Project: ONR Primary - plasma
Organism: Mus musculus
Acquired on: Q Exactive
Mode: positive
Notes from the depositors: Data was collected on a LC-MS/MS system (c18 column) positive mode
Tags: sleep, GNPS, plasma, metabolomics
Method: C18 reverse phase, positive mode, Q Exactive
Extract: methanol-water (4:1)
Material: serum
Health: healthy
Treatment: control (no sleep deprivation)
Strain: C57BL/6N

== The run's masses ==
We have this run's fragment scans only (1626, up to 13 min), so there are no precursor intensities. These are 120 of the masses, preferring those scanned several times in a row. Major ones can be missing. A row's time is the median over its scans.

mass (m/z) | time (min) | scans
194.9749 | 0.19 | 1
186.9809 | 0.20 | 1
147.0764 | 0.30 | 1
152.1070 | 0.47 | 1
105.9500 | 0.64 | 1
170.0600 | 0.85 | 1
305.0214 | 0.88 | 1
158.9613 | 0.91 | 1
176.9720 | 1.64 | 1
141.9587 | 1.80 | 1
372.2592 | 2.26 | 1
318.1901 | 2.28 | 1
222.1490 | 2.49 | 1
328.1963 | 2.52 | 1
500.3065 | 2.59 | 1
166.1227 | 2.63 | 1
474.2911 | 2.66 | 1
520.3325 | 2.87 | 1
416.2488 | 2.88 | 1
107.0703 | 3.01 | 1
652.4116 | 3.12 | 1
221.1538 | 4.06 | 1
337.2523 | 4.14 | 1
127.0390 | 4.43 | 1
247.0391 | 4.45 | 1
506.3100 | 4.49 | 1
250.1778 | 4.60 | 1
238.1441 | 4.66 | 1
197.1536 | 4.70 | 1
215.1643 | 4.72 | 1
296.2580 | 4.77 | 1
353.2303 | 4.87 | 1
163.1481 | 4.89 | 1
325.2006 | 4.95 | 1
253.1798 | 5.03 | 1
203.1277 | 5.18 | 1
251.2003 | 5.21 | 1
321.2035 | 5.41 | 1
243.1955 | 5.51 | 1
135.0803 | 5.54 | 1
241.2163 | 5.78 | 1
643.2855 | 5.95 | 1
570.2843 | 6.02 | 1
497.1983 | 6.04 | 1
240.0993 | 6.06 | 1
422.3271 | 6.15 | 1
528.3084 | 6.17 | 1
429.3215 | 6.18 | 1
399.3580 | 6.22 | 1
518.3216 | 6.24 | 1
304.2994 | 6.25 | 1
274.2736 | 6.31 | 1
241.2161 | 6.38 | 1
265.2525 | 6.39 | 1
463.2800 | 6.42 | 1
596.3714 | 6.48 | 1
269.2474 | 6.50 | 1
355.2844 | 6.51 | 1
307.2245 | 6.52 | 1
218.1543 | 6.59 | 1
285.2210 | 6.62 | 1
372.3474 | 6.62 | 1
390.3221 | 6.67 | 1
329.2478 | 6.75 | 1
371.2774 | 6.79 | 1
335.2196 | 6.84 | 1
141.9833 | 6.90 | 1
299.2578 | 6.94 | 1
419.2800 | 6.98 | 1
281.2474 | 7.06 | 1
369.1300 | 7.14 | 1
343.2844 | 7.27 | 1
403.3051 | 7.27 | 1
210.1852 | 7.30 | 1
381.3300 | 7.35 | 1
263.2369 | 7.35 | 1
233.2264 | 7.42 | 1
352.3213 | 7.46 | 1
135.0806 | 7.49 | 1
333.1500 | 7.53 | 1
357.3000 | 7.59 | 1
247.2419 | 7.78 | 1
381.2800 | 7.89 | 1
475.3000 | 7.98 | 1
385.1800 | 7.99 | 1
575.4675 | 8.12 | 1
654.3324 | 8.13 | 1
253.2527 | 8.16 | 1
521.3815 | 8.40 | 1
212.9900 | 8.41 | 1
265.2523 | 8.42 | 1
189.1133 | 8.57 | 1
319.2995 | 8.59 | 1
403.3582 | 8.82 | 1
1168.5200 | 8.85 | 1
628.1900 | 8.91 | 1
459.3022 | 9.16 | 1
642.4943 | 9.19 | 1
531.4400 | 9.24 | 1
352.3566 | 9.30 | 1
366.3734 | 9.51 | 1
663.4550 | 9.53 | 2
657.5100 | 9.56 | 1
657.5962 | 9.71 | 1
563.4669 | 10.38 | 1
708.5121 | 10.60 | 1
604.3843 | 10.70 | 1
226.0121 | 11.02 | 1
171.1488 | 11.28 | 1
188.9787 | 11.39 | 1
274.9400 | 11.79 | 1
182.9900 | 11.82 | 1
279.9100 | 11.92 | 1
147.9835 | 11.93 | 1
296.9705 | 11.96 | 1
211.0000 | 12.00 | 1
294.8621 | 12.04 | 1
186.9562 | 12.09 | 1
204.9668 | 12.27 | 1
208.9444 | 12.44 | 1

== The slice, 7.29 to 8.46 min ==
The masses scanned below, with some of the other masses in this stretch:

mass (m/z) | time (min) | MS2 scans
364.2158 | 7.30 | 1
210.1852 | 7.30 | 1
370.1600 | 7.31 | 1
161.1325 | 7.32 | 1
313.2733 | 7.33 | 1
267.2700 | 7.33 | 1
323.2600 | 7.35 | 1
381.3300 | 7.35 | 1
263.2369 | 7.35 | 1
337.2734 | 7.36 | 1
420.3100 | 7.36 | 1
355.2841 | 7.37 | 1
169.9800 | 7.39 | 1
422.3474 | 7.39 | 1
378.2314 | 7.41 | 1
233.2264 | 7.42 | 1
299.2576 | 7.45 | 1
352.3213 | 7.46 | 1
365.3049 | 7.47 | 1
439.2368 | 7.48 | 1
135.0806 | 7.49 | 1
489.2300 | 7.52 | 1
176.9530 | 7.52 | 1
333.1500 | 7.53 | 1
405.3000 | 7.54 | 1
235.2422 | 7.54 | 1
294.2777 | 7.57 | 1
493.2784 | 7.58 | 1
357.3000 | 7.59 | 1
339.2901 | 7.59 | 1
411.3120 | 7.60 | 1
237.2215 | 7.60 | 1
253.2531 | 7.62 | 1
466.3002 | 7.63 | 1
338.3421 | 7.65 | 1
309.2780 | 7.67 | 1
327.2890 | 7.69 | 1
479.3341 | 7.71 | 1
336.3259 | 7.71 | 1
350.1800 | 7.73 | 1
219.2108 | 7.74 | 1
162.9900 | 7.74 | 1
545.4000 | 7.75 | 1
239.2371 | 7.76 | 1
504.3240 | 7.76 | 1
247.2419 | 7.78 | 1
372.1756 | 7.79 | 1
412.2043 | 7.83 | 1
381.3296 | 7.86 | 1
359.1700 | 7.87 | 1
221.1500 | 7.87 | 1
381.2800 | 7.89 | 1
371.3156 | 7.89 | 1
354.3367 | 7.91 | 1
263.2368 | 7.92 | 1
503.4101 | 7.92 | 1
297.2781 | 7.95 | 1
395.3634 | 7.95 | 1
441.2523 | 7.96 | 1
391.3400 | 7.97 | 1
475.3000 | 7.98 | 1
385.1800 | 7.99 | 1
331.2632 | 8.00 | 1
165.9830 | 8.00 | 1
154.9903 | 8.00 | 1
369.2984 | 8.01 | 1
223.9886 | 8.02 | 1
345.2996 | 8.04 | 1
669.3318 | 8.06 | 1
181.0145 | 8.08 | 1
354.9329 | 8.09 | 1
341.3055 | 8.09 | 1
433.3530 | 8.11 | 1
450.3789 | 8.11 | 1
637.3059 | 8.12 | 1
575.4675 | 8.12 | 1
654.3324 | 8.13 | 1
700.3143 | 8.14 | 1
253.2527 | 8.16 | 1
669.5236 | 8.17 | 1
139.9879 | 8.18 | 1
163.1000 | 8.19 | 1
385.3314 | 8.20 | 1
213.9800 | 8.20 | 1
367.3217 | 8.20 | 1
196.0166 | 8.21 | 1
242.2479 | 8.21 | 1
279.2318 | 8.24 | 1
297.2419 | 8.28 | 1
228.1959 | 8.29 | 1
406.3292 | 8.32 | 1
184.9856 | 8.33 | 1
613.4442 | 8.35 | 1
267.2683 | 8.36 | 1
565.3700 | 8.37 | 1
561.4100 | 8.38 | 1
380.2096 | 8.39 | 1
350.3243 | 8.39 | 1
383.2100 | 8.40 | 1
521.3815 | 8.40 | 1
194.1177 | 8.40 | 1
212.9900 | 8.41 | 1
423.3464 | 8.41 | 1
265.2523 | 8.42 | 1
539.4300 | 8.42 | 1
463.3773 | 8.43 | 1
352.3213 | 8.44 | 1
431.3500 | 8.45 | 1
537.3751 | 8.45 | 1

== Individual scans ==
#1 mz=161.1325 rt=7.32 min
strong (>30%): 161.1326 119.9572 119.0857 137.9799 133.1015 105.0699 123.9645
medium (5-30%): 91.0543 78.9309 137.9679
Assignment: The ion is C12H17+. Possibly formed in the source.

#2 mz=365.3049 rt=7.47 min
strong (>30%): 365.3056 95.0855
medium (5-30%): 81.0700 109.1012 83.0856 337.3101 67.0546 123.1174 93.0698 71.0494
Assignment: The ion is C23H41O3+.
Peak assignments: 67.0546 = C5H7+; 71.0494 = C4H7O+; 81.0700 = C6H9+; 83.0856 = C6H11+; 93.0698 = C7H9+; 95.0855 = C7H11+; 109.1012 = C8H13+; 123.1174 = C9H15+; 337.3101 = C22H41O2+ loss of CO; 365.3056 = precursor

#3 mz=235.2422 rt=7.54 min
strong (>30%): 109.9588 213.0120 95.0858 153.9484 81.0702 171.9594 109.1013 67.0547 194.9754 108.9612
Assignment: The ion is C17H31+. This scan alone may not settle the call. Some main peaks are unassigned, so the spectrum may be mixed.

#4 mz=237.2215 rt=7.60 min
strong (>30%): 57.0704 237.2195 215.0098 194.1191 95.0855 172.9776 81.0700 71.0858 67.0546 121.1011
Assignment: Small ions: 121.1011 C9H13+, 95.0855 C7H11+, 81.0700 C6H9+, 71.0858 C5H11+, 67.0546 C5H7+, 57.0704 C4H9+.

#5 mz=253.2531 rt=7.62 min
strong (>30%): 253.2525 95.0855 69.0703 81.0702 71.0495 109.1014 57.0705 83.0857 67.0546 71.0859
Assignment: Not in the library, but it fragments like FOH 18:2 offset by -14.0157 = -CH2. That gives C17H32O ([M+H]+). Likely change: one CH2 fewer (demethylated form or lower homolog). The link is tentative.
Peak assignments: 57.0705 = C4H9+; 67.0546 = C5H7+; 69.0703 = C5H9+; 71.0495 = C4H7O+; 71.0859 = C5H11+; 81.0702 = C6H9+; 83.0857 = C6H11+; 95.0855 = C7H11+; 109.1014 = C8H13+; 253.2525 = precursor

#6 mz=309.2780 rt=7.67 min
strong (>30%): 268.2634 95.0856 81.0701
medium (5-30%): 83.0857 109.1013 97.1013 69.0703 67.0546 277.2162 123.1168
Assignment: The ion is C20H37O2+.
Peak assignments: 67.0546 = C5H7+; 69.0703 = C5H9+; 81.0701 = C6H9+; 83.0857 = C6H11+; 95.0856 = C7H11+; 97.1013 = C7H13+; 109.1013 = C8H13+; 123.1168 = C9H15+

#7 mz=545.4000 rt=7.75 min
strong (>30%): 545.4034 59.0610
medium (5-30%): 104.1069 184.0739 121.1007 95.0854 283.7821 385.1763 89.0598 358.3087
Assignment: Small ions: 121.1007 C9H13+, 104.1069 C5H14NO+, 95.0854 C7H11+, 89.0598 C4H9O2+, 59.0610 C2H7N2+. Possible markers: 104.1069 (choline).

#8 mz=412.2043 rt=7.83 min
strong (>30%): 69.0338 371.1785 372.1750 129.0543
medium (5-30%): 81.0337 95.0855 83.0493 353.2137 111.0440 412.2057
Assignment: Small ions: 111.0440 C6H7O2+, 95.0855 C7H11+, 83.0493 C5H7O+, 81.0337 C5H5O+, 69.0338 C4H5O+.

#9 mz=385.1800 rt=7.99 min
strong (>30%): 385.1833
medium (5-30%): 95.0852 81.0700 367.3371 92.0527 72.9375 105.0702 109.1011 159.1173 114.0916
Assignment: Small ions: 159.1173 C12H15+, 114.0916 C6H12NO+, 109.1011 C8H13+, 105.0702 C8H9+, 95.0852 C7H11+, 81.0700 C6H9+.

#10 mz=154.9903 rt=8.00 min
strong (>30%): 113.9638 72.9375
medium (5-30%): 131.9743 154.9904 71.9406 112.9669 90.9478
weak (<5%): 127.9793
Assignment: Likely inorganic or metal-containing ion.

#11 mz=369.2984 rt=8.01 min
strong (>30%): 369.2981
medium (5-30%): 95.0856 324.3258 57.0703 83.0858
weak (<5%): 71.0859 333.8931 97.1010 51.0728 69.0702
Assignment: Best ion formula, uncertain: C20H42NaO4+. Another ion of the same compound would help confirm this.
Peak assignments: 57.0703 = C4H9+; 69.0702 = C5H9+; 71.0859 = C5H11+; 83.0858 = C6H11+; 95.0856 = C7H11+; 97.1010 = C7H13+; 369.2981 = precursor

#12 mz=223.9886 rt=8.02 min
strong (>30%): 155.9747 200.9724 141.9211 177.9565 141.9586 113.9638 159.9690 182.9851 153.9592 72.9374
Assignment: Likely inorganic or metal-containing ion.

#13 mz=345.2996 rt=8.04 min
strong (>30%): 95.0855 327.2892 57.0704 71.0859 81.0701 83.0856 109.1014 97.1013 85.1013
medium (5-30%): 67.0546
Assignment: Likely the lipid MG 17:0 (C20H40O4, [M+H]+).
Peak assignments: 57.0704 = C4H9+; 67.0546 = C5H7+; 71.0859 = C5H11+; 81.0701 = C6H9+; 83.0856 = C6H11+; 85.1013 = C6H13+; 95.0855 = C7H11+; 97.1013 = C7H13+; 109.1014 = C8H13+; 327.2892 = C20H39O3+ loss of H2O

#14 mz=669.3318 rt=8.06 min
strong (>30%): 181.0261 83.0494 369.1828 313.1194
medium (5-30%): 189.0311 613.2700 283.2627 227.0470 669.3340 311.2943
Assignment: C34H55O9P2+; most likely C34H54O9P2 as [M+H]+. No structure assigned. This scan alone may not settle the call.
Structure candidates for C34H54O9P2 [M+H]+, most likely first: COP(=O)(OCC1(CO)COP(=O)(Oc2ccc(C(C)(C)C)cc2C(C)(C)C)OC1)Oc1ccc(C(C)(C)C)cc1C(C)(C)C (in silico) (0.14); none of these (0.86)
Peak assignments: 83.0494 = C5H7O+; 181.0261 = C5H10O5P+; 189.0311 = C7H10O4P+; 227.0470 = C10H12O4P+; 283.2627 = C18H35O2+; 311.2943 = C20H39O2+; 313.1194 = C15H22O5P+; 369.1828 = C19H30O5P+; 613.2700 = C30H47O9P2+ loss of C4H8; 669.3340 = precursor

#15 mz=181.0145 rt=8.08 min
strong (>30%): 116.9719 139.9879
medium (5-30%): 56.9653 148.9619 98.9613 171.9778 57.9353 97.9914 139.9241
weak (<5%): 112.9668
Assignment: Likely inorganic or metal-containing ion.

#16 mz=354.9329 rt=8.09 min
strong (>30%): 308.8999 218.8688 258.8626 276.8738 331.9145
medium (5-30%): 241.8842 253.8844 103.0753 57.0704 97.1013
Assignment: Likely inorganic or metal-containing ion.

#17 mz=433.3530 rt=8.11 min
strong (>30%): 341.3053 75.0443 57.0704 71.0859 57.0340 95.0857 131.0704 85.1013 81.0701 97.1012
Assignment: Tentatively 3-(2,3-Dihydroxypropoxy)-2-hydroxypropyl stearate, CCCCCCCCCCCCCCCCCC(=O)OCC(O)COCC(O)CO or a related isomer (C24H48O6, [M+H]+). Likely class: Glycerolipids.
Peak assignments: 57.0340 = C3H5O+; 57.0704 = C4H9+; 71.0859 = C5H11+; 75.0443 = C3H7O2+; 81.0701 = C6H9+; 85.1013 = C6H13+; 95.0857 = C7H11+; 97.1012 = C7H13+; 131.0704 = C6H11O3+; 341.3053 = C21H41O3+ loss of C3H8O3

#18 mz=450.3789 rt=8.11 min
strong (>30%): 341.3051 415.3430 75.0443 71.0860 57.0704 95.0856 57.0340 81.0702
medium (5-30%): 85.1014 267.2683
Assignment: Elutes with scan 17, and the two masses fit one molecule, C24H48O6, as [M+H]+ there and [M+NH4]+ here. Tentatively 3-(2,3-Dihydroxypropoxy)-2-hydroxypropyl stearate, CCCCCCCCCCCCCCCCCC(=O)OCC(O)COCC(O)CO or a related isomer (C24H48O6, [M+NH4]+).
Peak assignments: 57.0340 = C3H5O+; 57.0704 = C4H9+; 71.0860 = C5H11+; 75.0443 = C3H7O2+; 81.0702 = C6H9+; 85.1014 = C6H13+; 95.0856 = C7H11+; 341.3051 = C21H41O3+; 415.3430 = C24H47O5+ loss of H2O + NH3

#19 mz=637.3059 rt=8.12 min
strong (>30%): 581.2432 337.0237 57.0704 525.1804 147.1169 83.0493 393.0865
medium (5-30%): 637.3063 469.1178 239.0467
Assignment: Best ion formula, uncertain: C33H51O8P2+.
Structure candidates for C33H50O8P2 [M+H]+, most likely first: CC(C)(C)c1ccc(OP2(=O)OCC3(CO2)COP(=O)(Oc2ccc(C(C)(C)C)cc2C(C)(C)C)OC3)c(C(C)(C)C)c1 (0.49); none of these (0.51)
Peak assignments: 57.0704 = C4H9+; 83.0493 = C5H7O+; 147.1169 = C11H15+; 239.0467 = C11H12O4P+; 337.0237 = C11H15O8P2+; 393.0865 = C15H23O8P2+; 469.1178 = C21H27O8P2+; 525.1804 = C25H35O8P2+; 581.2432 = C29H43O8P2+ loss of C4H8; 637.3063 = precursor

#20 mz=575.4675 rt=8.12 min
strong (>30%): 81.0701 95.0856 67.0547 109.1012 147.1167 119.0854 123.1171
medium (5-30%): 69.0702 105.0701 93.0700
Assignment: Best ion formula, uncertain: C36H63O5+.
Peak assignments: 67.0547 = C5H7+; 69.0702 = C5H9+; 81.0701 = C6H9+; 93.0700 = C7H9+; 95.0856 = C7H11+; 105.0701 = C8H9+; 109.1012 = C8H13+; 119.0854 = C9H11+; 123.1171 = C9H15+; 147.1167 = C11H15+

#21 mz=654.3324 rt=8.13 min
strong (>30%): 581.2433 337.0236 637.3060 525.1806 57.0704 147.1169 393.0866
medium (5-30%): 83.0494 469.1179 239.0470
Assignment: Tentatively CC(C)(C)c1ccc(OP2(=O)OCC3(CO2)COP(=O)(Oc2ccc(C(C)(C)C)cc2C(C)(C)C)OC3)c(C(C)(C)C)c1 (C33H50O8P2, [M+NH4]+).
Structure candidates for C33H50O8P2 [M+NH4]+, most likely first: CC(C)(C)c1ccc(OP2(=O)OCC3(CO2)COP(=O)(Oc2ccc(C(C)(C)C)cc2C(C)(C)C)OC3)c(C(C)(C)C)c1 (0.64); none of these (0.36)
Peak assignments: 57.0704 = C4H9+; 83.0494 = C5H7O+; 147.1169 = C11H15+; 239.0470 = C11H12O4P+; 337.0236 = C11H15O8P2+; 393.0866 = C15H23O8P2+; 469.1179 = C21H27O8P2+; 525.1806 = C25H35O8P2+; 581.2433 = C29H43O8P2+ loss of C4H11N; 637.3060 = C33H51O8P2+ loss of NH3

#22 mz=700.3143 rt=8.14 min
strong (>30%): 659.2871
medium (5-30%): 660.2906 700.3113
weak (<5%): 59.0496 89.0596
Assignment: No confident match or formula.

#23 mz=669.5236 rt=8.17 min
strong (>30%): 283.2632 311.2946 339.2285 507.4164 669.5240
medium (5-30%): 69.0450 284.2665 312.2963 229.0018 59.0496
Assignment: Small ions: 69.0450 C3H5N2+, 59.0496 C3H7O+.

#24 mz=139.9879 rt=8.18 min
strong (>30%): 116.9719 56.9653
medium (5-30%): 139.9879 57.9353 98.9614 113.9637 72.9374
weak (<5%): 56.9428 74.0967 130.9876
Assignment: Likely inorganic or metal-containing ion.

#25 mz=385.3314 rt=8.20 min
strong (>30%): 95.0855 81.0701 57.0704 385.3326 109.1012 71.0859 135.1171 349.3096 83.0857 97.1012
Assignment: C23H45O4+; most likely C23H44O4 as [M+H]+. No structure assigned.
Structure candidates for C23H44O4 [M+H]+, most likely first: Tricosanedioic acid, O=C(O)CCCCCCCCCCCCCCCCCCCCCC(=O)O (0.07); none of these (0.93)
Peak assignments: 57.0704 = C4H9+; 71.0859 = C5H11+; 81.0701 = C6H9+; 83.0857 = C6H11+; 95.0855 = C7H11+; 97.1012 = C7H13+; 109.1012 = C8H13+; 135.1171 = C10H15+; 349.3096 = C23H41O2+ loss of 2 H2O; 385.3326 = precursor

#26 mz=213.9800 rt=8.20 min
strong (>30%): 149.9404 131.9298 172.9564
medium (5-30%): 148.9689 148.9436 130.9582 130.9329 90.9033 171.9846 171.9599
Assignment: Likely inorganic or metal-containing ion.

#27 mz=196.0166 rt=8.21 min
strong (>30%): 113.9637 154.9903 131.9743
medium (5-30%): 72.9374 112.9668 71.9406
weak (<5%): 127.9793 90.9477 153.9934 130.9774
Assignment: Likely inorganic or metal-containing ion.

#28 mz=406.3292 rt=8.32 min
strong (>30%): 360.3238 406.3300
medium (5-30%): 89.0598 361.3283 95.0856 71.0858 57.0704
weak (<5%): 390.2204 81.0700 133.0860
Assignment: Best ion formula, uncertain: C23H45NNaO3+. Another ion of the same compound would help confirm this.
Peak assignments: 57.0704 = C4H9+; 71.0858 = C5H11+; 81.0700 = C6H9+; 95.0856 = C7H11+; 360.3238 = C22H43NNaO+ loss of CH2O2; 406.3300 = precursor

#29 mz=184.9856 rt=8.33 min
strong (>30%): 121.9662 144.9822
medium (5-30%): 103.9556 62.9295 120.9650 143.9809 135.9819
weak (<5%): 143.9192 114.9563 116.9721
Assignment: Likely inorganic or metal-containing ion.

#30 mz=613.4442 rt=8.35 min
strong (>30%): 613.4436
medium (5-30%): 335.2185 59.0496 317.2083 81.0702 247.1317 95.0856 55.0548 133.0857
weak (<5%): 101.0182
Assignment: Best ion formula, uncertain: C36H62NaO6+.
Peak assignments: 55.0548 = C4H7+; 59.0496 = C3H7O+; 81.0702 = C6H9+; 95.0856 = C7H11+; 317.2083 = C18H30NaO3+; 335.2185 = C18H32NaO4+; 613.4436 = precursor

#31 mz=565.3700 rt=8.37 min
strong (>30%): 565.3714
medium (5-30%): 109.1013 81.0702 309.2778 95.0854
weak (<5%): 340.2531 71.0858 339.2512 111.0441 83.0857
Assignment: C30H54NaO8+; most likely C30H54O8 as [M+Na]+. No structure assigned. Another ion of the same compound would help confirm this.
Peak assignments: 71.0858 = C5H11+; 81.0702 = C6H9+; 83.0857 = C6H11+; 95.0854 = C7H11+; 109.1013 = C8H13+; 111.0441 = C6H7O2+; 339.2512 = C18H36NaO4+; 565.3714 = precursor

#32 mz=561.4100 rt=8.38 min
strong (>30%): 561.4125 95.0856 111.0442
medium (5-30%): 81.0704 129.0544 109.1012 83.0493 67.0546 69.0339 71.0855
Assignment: Small ions: 129.0544 C6H9O3+, 111.0442 C6H7O2+, 109.1012 C8H13+, 95.0856 C7H11+, 83.0493 C5H7O+, 81.0704 C6H9+, 71.0855 C5H11+, 69.0339 C4H5O+, 67.0546 C5H7+. Ranked ion formulas (unconfirmed): C29H57N2O8+ 0.18.

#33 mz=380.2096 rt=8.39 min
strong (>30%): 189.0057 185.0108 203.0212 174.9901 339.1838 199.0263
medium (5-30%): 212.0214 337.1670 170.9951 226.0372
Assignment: Likely metal adduct ion.

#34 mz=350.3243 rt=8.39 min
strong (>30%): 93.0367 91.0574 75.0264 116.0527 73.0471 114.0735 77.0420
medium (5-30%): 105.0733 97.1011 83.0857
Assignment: Small ions: 97.1011 C7H13+, 83.0857 C6H11+.

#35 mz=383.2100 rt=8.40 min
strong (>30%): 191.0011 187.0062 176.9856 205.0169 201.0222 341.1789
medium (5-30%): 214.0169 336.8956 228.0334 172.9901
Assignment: Ranked ion formulas (unconfirmed): C17H35O7S+ 0.23.

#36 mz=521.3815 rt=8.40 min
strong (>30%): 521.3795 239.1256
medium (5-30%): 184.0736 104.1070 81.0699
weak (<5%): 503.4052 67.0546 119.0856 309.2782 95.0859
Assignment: Small ions: 119.0856 C9H11+, 104.1070 C5H14NO+, 95.0859 C7H11+, 81.0699 C6H9+, 67.0546 C5H7+. Possible markers: 104.1070 (choline).

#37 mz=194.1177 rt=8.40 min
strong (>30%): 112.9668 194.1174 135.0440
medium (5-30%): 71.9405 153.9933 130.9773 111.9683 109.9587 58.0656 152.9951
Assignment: The ion is C11H16NO2+. This scan alone may not settle the call. Some main peaks are unassigned, so the spectrum may be mixed.

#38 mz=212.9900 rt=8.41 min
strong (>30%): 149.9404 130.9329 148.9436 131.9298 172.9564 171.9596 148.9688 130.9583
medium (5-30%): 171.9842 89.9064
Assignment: Likely inorganic or metal-containing ion.

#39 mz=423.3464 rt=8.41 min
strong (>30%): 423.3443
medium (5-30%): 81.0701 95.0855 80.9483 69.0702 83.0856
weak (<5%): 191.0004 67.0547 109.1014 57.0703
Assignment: Best ion formula, uncertain: C24H48NaO4+. This scan alone may not settle the call.
Peak assignments: 57.0703 = C4H9+; 67.0547 = C5H7+; 69.0702 = C5H9+; 81.0701 = C6H9+; 83.0856 = C6H11+; 95.0855 = C7H11+; 109.1014 = C8H13+; 423.3443 = precursor

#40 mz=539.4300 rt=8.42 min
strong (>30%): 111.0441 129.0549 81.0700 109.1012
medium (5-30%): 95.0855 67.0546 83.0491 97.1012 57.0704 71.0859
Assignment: Formula C32H58O6 ([M+H]+), rings plus double bonds: 4. No structure assigned.
Peak assignments: 57.0704 = C4H9+; 67.0546 = C5H7+; 71.0859 = C5H11+; 81.0700 = C6H9+; 83.0491 = C5H7O+; 95.0855 = C7H11+; 97.1012 = C7H13+; 109.1012 = C8H13+; 111.0441 = C6H7O2+; 129.0549 = C6H9O3+

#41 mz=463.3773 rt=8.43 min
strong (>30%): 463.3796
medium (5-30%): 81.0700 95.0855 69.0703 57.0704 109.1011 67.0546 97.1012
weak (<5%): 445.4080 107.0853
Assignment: Ranked ion formulas (unconfirmed): C29H51O4+ 0.75. The first would be C29H50O4 as [M+H]+. Assuming C29H51O4+: peaks explained: 109.1011 C8H13+, 107.0853 C8H11+, 97.1012 C7H13+, 95.0855 C7H11+, 81.0700 C6H9+, 69.0703 C5H9+, 67.0546 C5H7+, 57.0704 C4H9+.

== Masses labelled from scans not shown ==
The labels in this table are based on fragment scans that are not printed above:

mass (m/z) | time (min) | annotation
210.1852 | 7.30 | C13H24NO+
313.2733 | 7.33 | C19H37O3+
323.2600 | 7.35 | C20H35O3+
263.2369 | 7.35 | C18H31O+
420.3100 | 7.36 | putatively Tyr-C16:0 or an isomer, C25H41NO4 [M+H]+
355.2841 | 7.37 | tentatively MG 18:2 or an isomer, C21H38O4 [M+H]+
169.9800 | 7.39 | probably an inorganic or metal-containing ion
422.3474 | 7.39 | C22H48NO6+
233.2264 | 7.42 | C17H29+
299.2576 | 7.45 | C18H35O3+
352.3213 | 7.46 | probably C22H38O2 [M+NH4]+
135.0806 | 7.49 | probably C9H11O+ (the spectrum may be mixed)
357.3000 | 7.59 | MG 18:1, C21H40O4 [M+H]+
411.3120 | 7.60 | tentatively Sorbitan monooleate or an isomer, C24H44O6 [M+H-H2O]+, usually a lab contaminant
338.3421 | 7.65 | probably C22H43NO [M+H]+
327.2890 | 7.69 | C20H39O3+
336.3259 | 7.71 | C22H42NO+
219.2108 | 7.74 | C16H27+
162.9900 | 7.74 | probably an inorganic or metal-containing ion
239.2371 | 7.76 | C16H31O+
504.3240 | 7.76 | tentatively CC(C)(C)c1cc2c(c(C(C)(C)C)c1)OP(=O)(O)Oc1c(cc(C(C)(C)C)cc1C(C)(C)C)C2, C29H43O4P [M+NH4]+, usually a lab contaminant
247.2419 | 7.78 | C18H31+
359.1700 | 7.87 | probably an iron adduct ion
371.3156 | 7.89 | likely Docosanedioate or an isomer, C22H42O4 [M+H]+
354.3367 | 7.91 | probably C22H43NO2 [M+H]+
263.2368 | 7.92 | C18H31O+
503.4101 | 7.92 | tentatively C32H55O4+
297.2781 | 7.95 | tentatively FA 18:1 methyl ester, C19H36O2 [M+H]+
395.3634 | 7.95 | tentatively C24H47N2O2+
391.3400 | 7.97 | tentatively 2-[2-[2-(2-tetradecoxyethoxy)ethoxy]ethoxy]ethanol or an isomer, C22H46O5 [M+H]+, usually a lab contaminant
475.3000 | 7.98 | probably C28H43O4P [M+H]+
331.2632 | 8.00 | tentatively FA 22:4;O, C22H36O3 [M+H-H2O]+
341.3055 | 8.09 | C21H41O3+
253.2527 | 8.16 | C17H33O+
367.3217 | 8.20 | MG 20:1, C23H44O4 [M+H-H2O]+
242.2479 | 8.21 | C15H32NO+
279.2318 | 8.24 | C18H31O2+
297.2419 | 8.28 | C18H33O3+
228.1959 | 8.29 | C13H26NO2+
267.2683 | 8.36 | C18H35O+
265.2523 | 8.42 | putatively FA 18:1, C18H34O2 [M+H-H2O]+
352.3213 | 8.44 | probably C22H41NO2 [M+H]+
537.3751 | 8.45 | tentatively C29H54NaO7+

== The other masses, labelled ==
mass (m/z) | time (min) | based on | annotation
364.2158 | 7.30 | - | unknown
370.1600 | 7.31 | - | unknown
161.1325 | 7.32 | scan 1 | probably C12H17+
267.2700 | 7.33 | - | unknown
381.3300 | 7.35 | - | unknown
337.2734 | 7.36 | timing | probably [M+H-H2O]+ of the molecule that gives 355.2841 (tentatively MG 18:2 or an isomer)
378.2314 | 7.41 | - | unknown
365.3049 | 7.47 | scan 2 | C23H41O3+
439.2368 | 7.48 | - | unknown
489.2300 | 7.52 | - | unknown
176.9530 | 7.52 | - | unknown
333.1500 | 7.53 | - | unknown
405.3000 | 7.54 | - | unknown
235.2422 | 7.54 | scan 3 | probably C17H31+ (the spectrum may be mixed)
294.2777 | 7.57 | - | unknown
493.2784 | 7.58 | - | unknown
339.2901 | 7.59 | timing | probably [M+H-H2O]+ of the molecule that gives 357.3000 (MG 18:1)
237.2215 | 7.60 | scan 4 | unknown
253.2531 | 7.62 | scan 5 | probably C17H32O [M+H]+
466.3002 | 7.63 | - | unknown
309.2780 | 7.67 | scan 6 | C20H37O2+
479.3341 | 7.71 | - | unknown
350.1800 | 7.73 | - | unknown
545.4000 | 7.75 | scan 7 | unknown
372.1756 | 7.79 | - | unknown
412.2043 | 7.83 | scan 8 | unknown
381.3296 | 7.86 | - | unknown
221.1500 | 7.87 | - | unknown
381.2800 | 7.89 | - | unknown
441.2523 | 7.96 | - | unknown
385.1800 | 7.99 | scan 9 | unknown
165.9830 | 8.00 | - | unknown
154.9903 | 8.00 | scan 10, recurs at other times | probably an inorganic or metal-containing ion (perhaps background, or a peak's tail)
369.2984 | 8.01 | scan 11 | tentatively C20H42NaO4+
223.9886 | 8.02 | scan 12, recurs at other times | probably an inorganic or metal-containing ion (perhaps background, or a peak's tail)
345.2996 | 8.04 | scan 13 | likely MG 17:0, C20H40O4 [M+H]+
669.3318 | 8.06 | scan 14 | probably C34H54O9P2 [M+H]+
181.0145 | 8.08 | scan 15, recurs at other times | probably an inorganic or metal-containing ion (perhaps background, or a peak's tail)
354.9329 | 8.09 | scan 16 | probably an inorganic or metal-containing ion
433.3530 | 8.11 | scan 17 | tentatively 3-(2,3-Dihydroxypropoxy)-2-hydroxypropyl stearate or an isomer, C24H48O6 [M+H]+, usually a lab contaminant
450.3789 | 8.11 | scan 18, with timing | probably [M+NH4]+ of the molecule that gives 433.3530 (C24H48O6), usually a lab contaminant
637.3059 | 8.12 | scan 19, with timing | probably [M+H]+ of the molecule that gives 654.3324 (C33H50O8P2), usually a lab contaminant
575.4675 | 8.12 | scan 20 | tentatively C36H63O5+
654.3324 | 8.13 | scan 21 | tentatively CC(C)(C)c1ccc(OP2(=O)OCC3(CO2)COP(=O)(Oc2ccc(C(C)(C)C)cc2C(C)(C)C)OC3)c(C(C)(C)C)c1, C33H50O8P2 [M+NH4]+, usually a lab contaminant
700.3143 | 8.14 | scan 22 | unknown
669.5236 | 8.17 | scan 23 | unknown
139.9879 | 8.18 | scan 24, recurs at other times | probably an inorganic or metal-containing ion (perhaps background, or a peak's tail)
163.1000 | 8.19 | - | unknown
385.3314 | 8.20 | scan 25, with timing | probably [M+H]+ of the molecule that gives 367.3217 (MG 20:1)
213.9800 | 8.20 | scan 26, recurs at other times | probably an inorganic or metal-containing ion (perhaps background, or a peak's tail)
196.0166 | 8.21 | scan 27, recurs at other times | probably an inorganic or metal-containing ion (perhaps background, or a peak's tail)
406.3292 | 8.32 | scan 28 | tentatively C23H45NNaO3+
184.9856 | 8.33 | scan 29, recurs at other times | probably an inorganic or metal-containing ion (perhaps background, or a peak's tail)
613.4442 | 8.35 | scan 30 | tentatively C36H62NaO6+
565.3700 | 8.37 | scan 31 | probably C30H54O8 [M+Na]+
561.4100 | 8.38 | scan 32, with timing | probably [M+Na]+ of the molecule that gives 539.4300 (C32H58O6)
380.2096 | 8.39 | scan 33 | probably a metal adduct ion
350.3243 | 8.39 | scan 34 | unknown
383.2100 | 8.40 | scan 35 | unknown
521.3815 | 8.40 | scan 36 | unknown
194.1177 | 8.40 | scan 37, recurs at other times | probably C11H16NO2+ (the spectrum may be mixed) (perhaps background, or a peak's tail)
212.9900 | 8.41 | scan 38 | probably an inorganic or metal-containing ion
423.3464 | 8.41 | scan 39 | tentatively C24H48NaO4+
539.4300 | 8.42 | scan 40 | probably C32H58O6 [M+H]+
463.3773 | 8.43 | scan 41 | unknown
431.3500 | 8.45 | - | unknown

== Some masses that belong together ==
- At 7.37 min, 2 masses probably come from one molecule, tentatively MG 18:2 or an isomer (C21H38O4): 355.2841 [M+H]+ and 337.2734 [M+H-H2O]+.
- At 7.59 min, 2 masses probably come from one molecule, MG 18:1 (C21H40O4): 357.3000 [M+H]+ and 339.2901 [M+H-H2O]+.
- At 8.11 min, 2 masses probably come from one molecule, tentatively 3-(2,3-Dihydroxypropoxy)-2-hydroxypropyl stearate or an isomer (C24H48O6), usually a lab contaminant: 433.3530 [M+H]+ and 450.3789 [M+NH4]+.
- At 8.13 min, 2 masses probably come from one molecule, tentatively CC(C)(C)c1ccc(OP2(=O)OCC3(CO2)COP(=O)(Oc2ccc(C(C)(C)C)cc2C(C)(C)C)OC3)c(C(C)(C)C)c1 (C33H50O8P2), usually a lab contaminant: 654.3324 [M+NH4]+ and 637.3059 [M+H]+.
- At 8.20 min, 2 masses probably come from one molecule, MG 20:1 (C23H44O4): 367.3217 [M+H-H2O]+ and 385.3314 [M+H]+.
- At 8.42 min, 2 masses probably come from one molecule, C32H58O6: 539.4300 [M+H]+ and 561.4100 [M+Na]+.